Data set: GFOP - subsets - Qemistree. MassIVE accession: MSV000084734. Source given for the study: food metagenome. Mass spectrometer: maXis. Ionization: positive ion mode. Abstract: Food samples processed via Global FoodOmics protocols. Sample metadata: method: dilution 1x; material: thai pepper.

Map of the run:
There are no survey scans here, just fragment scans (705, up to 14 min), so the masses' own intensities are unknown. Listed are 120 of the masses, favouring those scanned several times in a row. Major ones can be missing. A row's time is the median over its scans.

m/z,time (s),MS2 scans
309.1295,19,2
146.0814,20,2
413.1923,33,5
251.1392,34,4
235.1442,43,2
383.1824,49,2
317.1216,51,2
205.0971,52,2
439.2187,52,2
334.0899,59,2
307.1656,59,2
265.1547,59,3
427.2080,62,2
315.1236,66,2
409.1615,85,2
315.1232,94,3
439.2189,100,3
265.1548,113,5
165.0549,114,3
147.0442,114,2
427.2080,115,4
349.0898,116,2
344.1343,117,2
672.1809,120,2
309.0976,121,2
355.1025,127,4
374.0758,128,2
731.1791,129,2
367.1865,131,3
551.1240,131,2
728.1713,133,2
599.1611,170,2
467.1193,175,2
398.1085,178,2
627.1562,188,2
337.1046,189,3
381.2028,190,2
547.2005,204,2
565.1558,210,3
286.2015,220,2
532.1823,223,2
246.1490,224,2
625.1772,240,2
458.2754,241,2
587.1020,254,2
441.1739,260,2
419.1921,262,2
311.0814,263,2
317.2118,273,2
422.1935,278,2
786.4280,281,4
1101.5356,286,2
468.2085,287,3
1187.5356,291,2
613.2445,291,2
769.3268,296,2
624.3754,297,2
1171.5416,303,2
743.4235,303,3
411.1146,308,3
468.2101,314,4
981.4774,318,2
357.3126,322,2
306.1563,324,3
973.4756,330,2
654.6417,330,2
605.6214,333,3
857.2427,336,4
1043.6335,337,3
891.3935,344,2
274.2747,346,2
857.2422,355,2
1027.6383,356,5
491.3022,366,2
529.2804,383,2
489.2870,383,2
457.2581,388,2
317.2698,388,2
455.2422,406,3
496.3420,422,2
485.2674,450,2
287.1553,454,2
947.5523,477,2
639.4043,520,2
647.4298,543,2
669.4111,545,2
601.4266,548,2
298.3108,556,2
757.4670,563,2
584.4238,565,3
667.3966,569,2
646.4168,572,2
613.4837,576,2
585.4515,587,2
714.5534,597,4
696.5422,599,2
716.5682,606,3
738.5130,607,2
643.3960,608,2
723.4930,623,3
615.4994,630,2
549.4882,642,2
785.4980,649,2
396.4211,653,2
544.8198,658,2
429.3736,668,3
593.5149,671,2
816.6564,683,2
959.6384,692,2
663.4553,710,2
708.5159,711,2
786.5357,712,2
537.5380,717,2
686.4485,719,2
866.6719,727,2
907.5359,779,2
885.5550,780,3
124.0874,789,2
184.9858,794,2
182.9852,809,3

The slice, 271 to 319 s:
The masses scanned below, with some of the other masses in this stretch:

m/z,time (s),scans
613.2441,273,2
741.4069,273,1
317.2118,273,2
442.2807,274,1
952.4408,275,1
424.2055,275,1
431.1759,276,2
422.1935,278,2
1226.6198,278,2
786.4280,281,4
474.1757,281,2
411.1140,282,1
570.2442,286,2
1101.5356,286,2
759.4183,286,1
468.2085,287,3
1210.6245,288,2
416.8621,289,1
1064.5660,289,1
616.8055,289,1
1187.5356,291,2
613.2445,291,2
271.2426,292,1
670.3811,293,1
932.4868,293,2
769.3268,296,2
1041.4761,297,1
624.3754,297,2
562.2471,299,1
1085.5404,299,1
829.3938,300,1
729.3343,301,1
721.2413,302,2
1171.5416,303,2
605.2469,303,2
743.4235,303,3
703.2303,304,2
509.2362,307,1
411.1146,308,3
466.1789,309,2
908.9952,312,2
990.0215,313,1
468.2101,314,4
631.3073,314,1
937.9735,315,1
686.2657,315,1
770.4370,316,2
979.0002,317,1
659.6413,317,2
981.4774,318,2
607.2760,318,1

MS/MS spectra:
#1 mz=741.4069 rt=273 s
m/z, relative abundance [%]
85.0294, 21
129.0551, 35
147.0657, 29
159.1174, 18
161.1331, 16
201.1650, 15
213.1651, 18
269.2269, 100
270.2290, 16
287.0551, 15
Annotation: Likely formula C38H60O14 ([M+H]+, ion C38H61O14+). (p = 0.73).
Fragment ions: 85.0294 C4H5O2+; 129.0551 C6H9O3+; 147.0657 C6H11O4+; 159.1174 C12H15+; 161.1331 C12H17+; 201.1650 C15H21+; 213.1651 C16H21+; 269.2269 C20H29+; 287.0551 C15H11O6+

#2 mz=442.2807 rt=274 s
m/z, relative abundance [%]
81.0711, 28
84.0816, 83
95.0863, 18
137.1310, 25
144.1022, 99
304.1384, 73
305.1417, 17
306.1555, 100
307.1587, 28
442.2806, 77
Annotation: Candidate ion formulas, none certain: C23H40NO7+ 0.54. Assuming C23H40NO7+: fragment formulas: 306.1555 C13H24NO7+, 304.1384 C13H22NO7+, 95.0863 C7H11+.

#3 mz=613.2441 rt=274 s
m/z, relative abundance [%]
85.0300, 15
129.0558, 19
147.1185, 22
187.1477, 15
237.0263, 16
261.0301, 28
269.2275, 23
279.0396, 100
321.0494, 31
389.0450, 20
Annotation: No annotation.

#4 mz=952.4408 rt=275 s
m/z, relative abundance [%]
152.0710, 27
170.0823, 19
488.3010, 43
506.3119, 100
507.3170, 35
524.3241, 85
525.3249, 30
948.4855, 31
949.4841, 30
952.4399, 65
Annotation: By mass alone: 170.0823 C8H12NO3+, 152.0710 C8H10NO2+.

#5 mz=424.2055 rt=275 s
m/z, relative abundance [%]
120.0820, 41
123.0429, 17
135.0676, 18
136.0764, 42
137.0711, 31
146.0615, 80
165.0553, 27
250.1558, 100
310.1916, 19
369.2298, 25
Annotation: By mass alone: 137.0711 C7H9N2O+, 136.0764 C8H10NO+. Commonly read as 136.0764 (tyrosine immonium), though other structures fit.

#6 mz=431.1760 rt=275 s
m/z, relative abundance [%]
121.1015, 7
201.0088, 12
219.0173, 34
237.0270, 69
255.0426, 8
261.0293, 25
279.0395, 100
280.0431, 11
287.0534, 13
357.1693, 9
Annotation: By mass alone: 121.1015 C9H13+.

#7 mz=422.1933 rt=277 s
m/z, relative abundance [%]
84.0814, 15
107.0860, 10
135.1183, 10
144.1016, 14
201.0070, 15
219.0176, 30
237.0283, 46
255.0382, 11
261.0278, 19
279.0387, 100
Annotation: By mass alone: 107.0860 C8H11+, 84.0814 C5H10N+. Commonly read as 84.0814 (lysine or pipecolate immonium), though other structures fit.

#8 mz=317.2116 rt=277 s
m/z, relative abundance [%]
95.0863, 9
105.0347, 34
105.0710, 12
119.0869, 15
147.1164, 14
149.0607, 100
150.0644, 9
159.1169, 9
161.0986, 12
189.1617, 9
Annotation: The ion is C20H29O3+. (p = 0.99).
Fragment ions: 95.0863 C7H11+; 105.0710 C8H9+; 147.1164 C11H15+ (loss of C9H14O3); 149.0607 C9H9O2+ (loss of C11H20O); 159.1169 C12H15+ (loss of C8H14O3)
Chance of each structure for C20H28O3 [M+H]+: hydroxyretinoate, CC(C=CC1=C(C)C(O)CCC1(C)C)=CC=CC(C)=CC(=O)O (27%); C=CC1(C)CC2CCC3C(C)(C(=O)O)CCCC3(C)C2=CC1=O (3%); CC(C=CC=C(C)C1C=C2C(C)(C)CCCC2(C)O1)=CC(=O)O (3%); none of these (67%)

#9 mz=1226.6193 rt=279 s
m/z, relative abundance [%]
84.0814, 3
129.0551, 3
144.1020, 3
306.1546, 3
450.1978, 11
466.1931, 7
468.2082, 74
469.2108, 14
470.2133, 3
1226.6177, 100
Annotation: Tentative composition C57H96NO27+. Another ion of the same compound would help confirm this. (p = 0.84).
Fragment ions: 129.0551 C6H9O3+; 450.1978 C19H32NO11+; 466.1931 C19H32NO12+; 468.2082 C19H34NO12+; 1226.6177 precursor

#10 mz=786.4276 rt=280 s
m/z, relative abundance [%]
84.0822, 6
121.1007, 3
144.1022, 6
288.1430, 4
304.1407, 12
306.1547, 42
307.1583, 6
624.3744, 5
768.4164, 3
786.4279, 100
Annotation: Mass differences fit C6H10O5 to 624.3744. By mass alone: 144.1022 C7H14NO2+, 121.1007 C9H13+.

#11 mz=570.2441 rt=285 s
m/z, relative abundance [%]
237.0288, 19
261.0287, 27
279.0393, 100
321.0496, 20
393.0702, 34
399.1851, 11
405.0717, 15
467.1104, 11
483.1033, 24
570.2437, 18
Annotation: Unknown.

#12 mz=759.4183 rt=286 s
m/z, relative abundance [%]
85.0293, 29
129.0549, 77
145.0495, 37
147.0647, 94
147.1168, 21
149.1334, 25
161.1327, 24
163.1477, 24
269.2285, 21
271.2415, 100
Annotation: Likely formula C38H62O15 ([M+H]+, ion C38H63O15+). (p = 0.85).
Fragment ions: 85.0293 C4H5O2+; 129.0549 C6H9O3+; 145.0495 C6H9O4+; 147.0647 C6H11O4+; 147.1168 C11H15+; 149.1334 C11H17+; 161.1327 C12H17+; 163.1477 C12H19+; 271.2415 C20H31+

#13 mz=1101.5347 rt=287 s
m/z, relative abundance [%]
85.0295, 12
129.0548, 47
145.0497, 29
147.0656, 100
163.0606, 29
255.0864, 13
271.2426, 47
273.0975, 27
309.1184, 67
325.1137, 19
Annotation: Likely formula C50H84O26 ([M+H]+, ion C50H85O26+). (p = 0.98).
Fragment ions: 85.0295 C4H5O2+; 129.0548 C6H9O3+; 145.0497 C6H9O4+; 147.0656 C6H11O4+; 163.0606 C6H11O5+; 255.0864 C12H15O6+; 271.2426 C20H31+; 273.0975 C12H17O7+; 309.1184 C12H21O9+; 325.1137 C12H21O10+
Chance of each structure for C50H84O26 [M+H]+: C=CC(C)(CCC=C(C)CCC=C(C)CCC=C(C)COC1OC(COC2OC(C)C(O)C(O)C2O)C(O)C(O)C1OC1OC(CO)C(O)C(O)C1O)OC1OC(CO)C(O)C(O)C1OC1OC(CO)C(O)C(O)C1O (20%); Capsianoside III, C=CC(C)(CCC=C(C)CCC=C(C)CCC=C(C)COC1OC(CO)C(O)C(O)C1OC1OC(COC2OC(C)C(O)C(O)C2O)C(O)C(O)C1O)OC1OC(CO)C(O)C(O)C1OC1OC(CO)C(O)C(O)C1O (17%); C=CC(C)(CCC=C(C)CCC=C(C)CCC=C(C)COC1OC(COC2OC(C)C(O)C(O)C2O)C(O)C(O)C1OC1OC(CO)C(O)C(O)C1O)OC1OC(CO)C(OC2OC(CO)C(O)C(O)C2O)C(O)C1O (5%); C=CC(C)(CCC=C(C)CCC=C(C)C(O)CC=C(C)COC1OC(COC2OC(C)C(O)C(O)C2O)C(OC2OC(C)C(O)C(O)C2O)C(O)C1O)OC1OC(CO)C(O)C(O)C1OC1OC(CO)C(O)C(O)C1O (4%); none of these (54%)

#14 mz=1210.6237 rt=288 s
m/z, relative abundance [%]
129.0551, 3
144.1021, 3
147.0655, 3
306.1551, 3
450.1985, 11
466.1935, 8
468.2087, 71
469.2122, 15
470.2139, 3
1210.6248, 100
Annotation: Tentative composition C57H96NO26+. (p = 0.54).
Fragment ions: 129.0551 C6H9O3+; 144.1021 C7H14NO2+; 147.0655 C6H11O4+; 306.1551 C13H24NO7+; 450.1985 C19H32NO11+; 466.1935 C19H32NO12+; 468.2087 C19H34NO12+; 1210.6248 precursor

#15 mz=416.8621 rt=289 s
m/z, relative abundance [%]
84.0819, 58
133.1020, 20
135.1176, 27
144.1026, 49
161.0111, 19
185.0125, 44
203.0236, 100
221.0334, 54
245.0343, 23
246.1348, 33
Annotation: By mass alone: 144.1026 C7H14NO2+, 135.1176 C10H15+, 133.1020 C10H13+.

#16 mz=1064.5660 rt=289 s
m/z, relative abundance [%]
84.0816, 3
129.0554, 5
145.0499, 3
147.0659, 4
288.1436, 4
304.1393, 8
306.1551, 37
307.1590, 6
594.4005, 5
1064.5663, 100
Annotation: By mass alone: 129.0554 C6H9O3+, 84.0816 C5H10N+.

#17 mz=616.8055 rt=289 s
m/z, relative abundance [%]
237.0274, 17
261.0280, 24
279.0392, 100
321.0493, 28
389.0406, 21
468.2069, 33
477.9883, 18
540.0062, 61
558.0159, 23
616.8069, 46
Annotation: Unknown.

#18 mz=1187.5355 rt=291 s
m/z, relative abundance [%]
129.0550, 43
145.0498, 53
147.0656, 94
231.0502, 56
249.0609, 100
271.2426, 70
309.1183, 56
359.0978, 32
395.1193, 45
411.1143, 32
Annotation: By mass alone: 129.0550 C6H9O3+.

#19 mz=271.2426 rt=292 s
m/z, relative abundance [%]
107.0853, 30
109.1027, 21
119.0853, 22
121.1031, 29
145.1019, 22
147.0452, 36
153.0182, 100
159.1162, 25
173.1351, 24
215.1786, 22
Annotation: By mass alone: 145.1019 C11H13+, 119.0853 C9H11+, 107.0853 C8H11+.

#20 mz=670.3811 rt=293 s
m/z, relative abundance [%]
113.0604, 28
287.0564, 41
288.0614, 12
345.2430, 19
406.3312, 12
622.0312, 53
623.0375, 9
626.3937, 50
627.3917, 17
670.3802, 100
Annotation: Mass differences fit CO2 to 626.3937. By mass alone: 113.0604 C6H9O2+.

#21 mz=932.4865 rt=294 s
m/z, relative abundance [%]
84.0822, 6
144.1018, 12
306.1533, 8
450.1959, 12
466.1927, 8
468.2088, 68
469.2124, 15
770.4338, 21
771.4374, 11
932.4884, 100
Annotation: Mass differences fit C6H10O5 to 770.4338.

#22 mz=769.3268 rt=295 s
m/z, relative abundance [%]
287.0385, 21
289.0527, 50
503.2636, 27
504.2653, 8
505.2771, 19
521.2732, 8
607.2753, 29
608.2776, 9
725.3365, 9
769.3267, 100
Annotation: Likely formula C35H54O17 ([M+Na]+, ion C35H54NaO17+). (p = 0.91).
Fragment ions: 287.0385 C9H12NaO9+; 289.0527 C9H14NaO9+; 505.2771 C26H42NaO8+; 725.3365 C34H54NaO15+ (loss of CO2); 769.3267 precursor

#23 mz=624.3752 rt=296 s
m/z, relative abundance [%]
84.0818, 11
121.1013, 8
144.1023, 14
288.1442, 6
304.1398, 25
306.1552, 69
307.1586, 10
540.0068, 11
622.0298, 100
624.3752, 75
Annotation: By mass alone: 144.1023 C7H14NO2+, 121.1013 C9H13+.

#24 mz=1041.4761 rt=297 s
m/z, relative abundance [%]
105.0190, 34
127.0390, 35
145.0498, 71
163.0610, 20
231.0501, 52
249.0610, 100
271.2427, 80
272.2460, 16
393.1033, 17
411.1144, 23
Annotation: The ion is C47H77O25+. (p = 0.97).
Fragment ions: 105.0190 C3H5O4+; 127.0390 C6H7O3+; 145.0498 C6H9O4+; 163.0610 C6H11O5+; 231.0501 C9H11O7+; 249.0610 C9H13O8+; 271.2427 C20H31+; 393.1033 C15H21O12+; 411.1144 C15H23O13+

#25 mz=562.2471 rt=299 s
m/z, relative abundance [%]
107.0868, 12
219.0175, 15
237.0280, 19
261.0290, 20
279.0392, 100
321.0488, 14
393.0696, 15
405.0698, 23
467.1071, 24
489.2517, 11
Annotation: Not annotated.

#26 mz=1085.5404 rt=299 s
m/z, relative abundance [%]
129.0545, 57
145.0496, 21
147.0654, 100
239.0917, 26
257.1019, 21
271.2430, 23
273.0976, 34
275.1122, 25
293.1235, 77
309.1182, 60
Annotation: Capsianoside ii, C50H84O25, [M+H]+, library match (level 2). SMILES C=CC(C)(CCC=C(C)CCC=C(C)CCC=C(C)COC1OC(C)C(O)C(OC2OC(COC3OC(C)C(O)C(O)C3O)C(O)C(O)C2O)C1O)OC1OC(CO)C(O)C(O)C1OC1OC(CO)C(O)C(O)C1O No standard was run, so an isomer is possible.
Fragment ions: 129.0545 C6H9O3+; 145.0496 C6H9O4+; 147.0654 C6H11O4+; 239.0917 C12H15O5+; 257.1019 C12H17O6+; 271.2430 C20H31+; 273.0976 C12H17O7+; 275.1122 C12H19O7+; 293.1235 C12H21O8+; 309.1182 C12H21O9+

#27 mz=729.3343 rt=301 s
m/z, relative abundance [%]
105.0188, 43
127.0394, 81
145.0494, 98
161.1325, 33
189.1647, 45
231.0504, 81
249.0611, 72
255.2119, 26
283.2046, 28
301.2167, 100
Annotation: Likely formula C35H52O16 ([M+H]+, ion C35H53O16+). (p = 0.90).
Fragment ions: 105.0188 C3H5O4+; 127.0394 C6H7O3+; 145.0494 C6H9O4+; 161.1325 C12H17+; 189.1647 C14H21+; 231.0504 C9H11O7+; 249.0611 C9H13O8+; 255.2119 C19H27+; 301.2167 C20H29O2+
Chance of each structure for C35H52O16 [M+H]+: C=C1CC23CCC4C(C)(C(=O)OC5OC(COC(=O)CC(=O)O)C(O)C(O)C5O)CCCC4(C)C2CCC1(OC1OC(CO)C(O)C(O)C1O)C3 (13%); none of these (87%)

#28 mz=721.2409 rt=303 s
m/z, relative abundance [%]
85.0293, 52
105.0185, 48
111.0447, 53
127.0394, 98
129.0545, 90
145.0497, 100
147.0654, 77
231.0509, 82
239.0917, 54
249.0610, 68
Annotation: Likely formula C27H44O22 ([M+H]+, ion C27H45O22+). (p = 0.92). Class: Organooxygen compounds.
Fragment ions: 85.0293 C4H5O2+; 105.0185 C3H5O4+; 111.0447 C6H7O2+; 127.0394 C6H7O3+; 129.0545 C6H9O3+; 145.0497 C6H9O4+; 147.0654 C6H11O4+; 231.0509 C9H11O7+; 239.0917 C12H15O5+; 249.0610 C9H13O8+

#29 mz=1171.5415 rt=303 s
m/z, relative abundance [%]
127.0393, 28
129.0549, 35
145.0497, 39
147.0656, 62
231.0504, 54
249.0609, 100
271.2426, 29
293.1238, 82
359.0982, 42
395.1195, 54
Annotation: The ion is C53H87O28+. (p = 0.91).
Fragment ions: 127.0393 C6H7O3+; 129.0549 C6H9O3+; 145.0497 C6H9O4+; 147.0656 C6H11O4+; 231.0504 C9H11O7+; 249.0609 C9H13O8+; 271.2426 C20H31+; 293.1238 C12H21O8+; 359.0982 C15H19O10+; 395.1195 C15H23O12+

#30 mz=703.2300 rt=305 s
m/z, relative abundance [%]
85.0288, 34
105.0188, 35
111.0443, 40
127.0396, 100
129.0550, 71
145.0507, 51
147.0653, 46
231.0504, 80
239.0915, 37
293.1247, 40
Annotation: Comes out with scan 28, and the two masses fit one molecule, C27H44O22, as [M+H]+ there and [M+H-H2O]+ here. That would make the ion C27H43O21+.
Fragment ions: 85.0288 C4H5O2+; 105.0188 C3H5O4+; 111.0443 C6H7O2+; 127.0396 C6H7O3+; 129.0550 C6H9O3+; 145.0507 C6H9O4+; 147.0653 C6H11O4+; 231.0504 C9H11O7+; 239.0915 C12H15O5+; 293.1247 C12H21O8+

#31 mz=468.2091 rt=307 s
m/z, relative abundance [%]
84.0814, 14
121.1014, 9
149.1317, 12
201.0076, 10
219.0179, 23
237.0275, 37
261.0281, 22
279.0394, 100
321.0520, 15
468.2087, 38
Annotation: By mass alone: 121.1014 C9H13+, 84.0814 C5H10N+.

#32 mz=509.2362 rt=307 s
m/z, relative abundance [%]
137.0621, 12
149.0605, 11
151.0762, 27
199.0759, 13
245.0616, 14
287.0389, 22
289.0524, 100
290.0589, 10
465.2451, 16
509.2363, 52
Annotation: Tentative composition C24H38NaO10+. (p = 0.84).
Fragment ions: 149.0605 C9H9O2+; 151.0762 C9H11O2+; 199.0759 C13H11O2+; 289.0524 C9H14NaO9+; 465.2451 C23H38NaO8+ (loss of CO2); 509.2363 precursor

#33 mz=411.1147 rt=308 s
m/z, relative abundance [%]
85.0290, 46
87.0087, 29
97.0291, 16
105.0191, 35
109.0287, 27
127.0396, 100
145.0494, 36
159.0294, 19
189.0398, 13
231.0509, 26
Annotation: Tentative composition C15H23O13+. (p = 0.80).
Fragment ions: 85.0290 C4H5O2+; 87.0087 C3H3O3+; 97.0291 C5H5O2+; 105.0191 C3H5O4+; 109.0287 C6H5O2+; 127.0396 C6H7O3+; 145.0494 C6H9O4+; 159.0294 C6H7O5+; 189.0398 C7H9O6+; 231.0509 C9H11O7+ (loss of C6H12O6)
Chance of each structure for C15H24O14 [M+H-H2O]+: O=C(O)CC(=O)OCC1OC(OC2C(CO)OC(O)C(O)C2O)C(O)C(O)C1O (in silico) (11%); O=C(O)CC(=O)OCC1OC(OCC2OC(O)C(O)C(O)C2O)C(O)C(O)C1O (in silico) (6%); none of these (83%)

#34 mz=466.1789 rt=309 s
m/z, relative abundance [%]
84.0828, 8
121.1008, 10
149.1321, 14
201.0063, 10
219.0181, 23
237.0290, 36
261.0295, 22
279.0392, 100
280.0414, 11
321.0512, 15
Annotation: By mass alone: 149.1321 C11H17+, 121.1008 C9H13+.

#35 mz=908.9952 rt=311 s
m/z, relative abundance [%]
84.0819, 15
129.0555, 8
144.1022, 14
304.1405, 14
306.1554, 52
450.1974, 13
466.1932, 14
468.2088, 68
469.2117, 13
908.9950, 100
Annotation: By mass alone: 144.1022 C7H14NO2+, 129.0555 C6H9O3+.

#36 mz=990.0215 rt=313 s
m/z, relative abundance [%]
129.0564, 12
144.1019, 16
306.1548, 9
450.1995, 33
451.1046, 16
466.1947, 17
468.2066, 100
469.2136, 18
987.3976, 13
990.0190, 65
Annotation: Not annotated.

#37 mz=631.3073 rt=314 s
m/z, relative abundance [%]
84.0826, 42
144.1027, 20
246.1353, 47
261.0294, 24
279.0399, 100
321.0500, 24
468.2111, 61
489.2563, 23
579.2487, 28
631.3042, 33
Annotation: By mass alone: 144.1027 C7H14NO2+.

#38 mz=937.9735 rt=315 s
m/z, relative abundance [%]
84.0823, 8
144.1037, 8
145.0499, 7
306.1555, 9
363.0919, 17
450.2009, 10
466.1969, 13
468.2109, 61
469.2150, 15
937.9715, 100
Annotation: Unknown.

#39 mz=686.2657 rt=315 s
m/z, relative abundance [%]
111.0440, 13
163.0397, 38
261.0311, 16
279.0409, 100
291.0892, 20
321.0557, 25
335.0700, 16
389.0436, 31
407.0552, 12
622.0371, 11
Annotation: No confident match or formula.

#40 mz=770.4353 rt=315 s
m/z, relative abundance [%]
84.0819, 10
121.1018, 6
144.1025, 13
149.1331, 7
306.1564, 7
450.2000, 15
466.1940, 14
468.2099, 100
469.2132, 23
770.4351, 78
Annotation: By mass alone: 149.1331 C11H17+, 144.1025 C7H14NO2+, 121.1018 C9H13+.

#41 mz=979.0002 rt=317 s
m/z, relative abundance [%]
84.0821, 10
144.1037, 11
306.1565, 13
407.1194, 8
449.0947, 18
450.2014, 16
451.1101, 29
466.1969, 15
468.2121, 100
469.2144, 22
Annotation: No confident match or formula.

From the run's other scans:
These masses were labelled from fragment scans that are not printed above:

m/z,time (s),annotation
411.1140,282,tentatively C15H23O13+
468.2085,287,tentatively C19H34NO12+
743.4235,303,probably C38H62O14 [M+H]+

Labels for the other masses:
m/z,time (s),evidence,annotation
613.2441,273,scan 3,unknown
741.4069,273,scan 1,probably C38H60O14 [M+H]+
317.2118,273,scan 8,C20H29O3+
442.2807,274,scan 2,unknown
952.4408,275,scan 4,unknown
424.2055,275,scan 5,unknown
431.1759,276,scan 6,unknown
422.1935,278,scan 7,unknown
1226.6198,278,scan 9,tentatively C57H96NO27+
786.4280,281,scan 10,unknown
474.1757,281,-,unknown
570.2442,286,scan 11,unknown
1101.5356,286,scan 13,probably C50H84O26 [M+H]+
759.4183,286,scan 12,probably C38H62O15 [M+H]+
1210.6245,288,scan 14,tentatively C57H96NO26+
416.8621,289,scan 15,unknown
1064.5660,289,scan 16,unknown
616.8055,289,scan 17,unknown
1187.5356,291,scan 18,unknown
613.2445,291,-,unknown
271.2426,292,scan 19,unknown
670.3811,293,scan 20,unknown
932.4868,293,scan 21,unknown
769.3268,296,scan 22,probably C35H54O17 [M+Na]+
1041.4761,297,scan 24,C47H77O25+
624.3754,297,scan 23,unknown
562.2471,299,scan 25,unknown
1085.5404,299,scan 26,"putatively Capsianoside ii or an isomer, C50H84O25 [M+H]+"
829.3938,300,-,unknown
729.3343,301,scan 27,probably C35H52O16 [M+H]+
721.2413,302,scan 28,probably C27H44O22 [M+H]+
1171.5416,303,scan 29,C53H87O28+
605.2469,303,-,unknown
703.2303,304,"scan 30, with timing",probably [M+H-H2O]+ of the molecule that gives 721.2413 (C27H44O22)
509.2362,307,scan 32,tentatively C24H38NaO10+
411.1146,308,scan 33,tentatively C15H23O13+
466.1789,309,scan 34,unknown
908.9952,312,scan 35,unknown
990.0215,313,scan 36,unknown
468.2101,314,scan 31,unknown
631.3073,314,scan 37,unknown
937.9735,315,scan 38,unknown
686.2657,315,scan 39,unknown
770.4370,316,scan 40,unknown
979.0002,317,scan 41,unknown
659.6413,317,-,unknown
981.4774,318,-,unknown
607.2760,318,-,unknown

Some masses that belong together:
- At 302 s, 2 masses probably come from one molecule, C27H44O22: 721.2413 [M+H]+ and 703.2303 [M+H-H2O]+.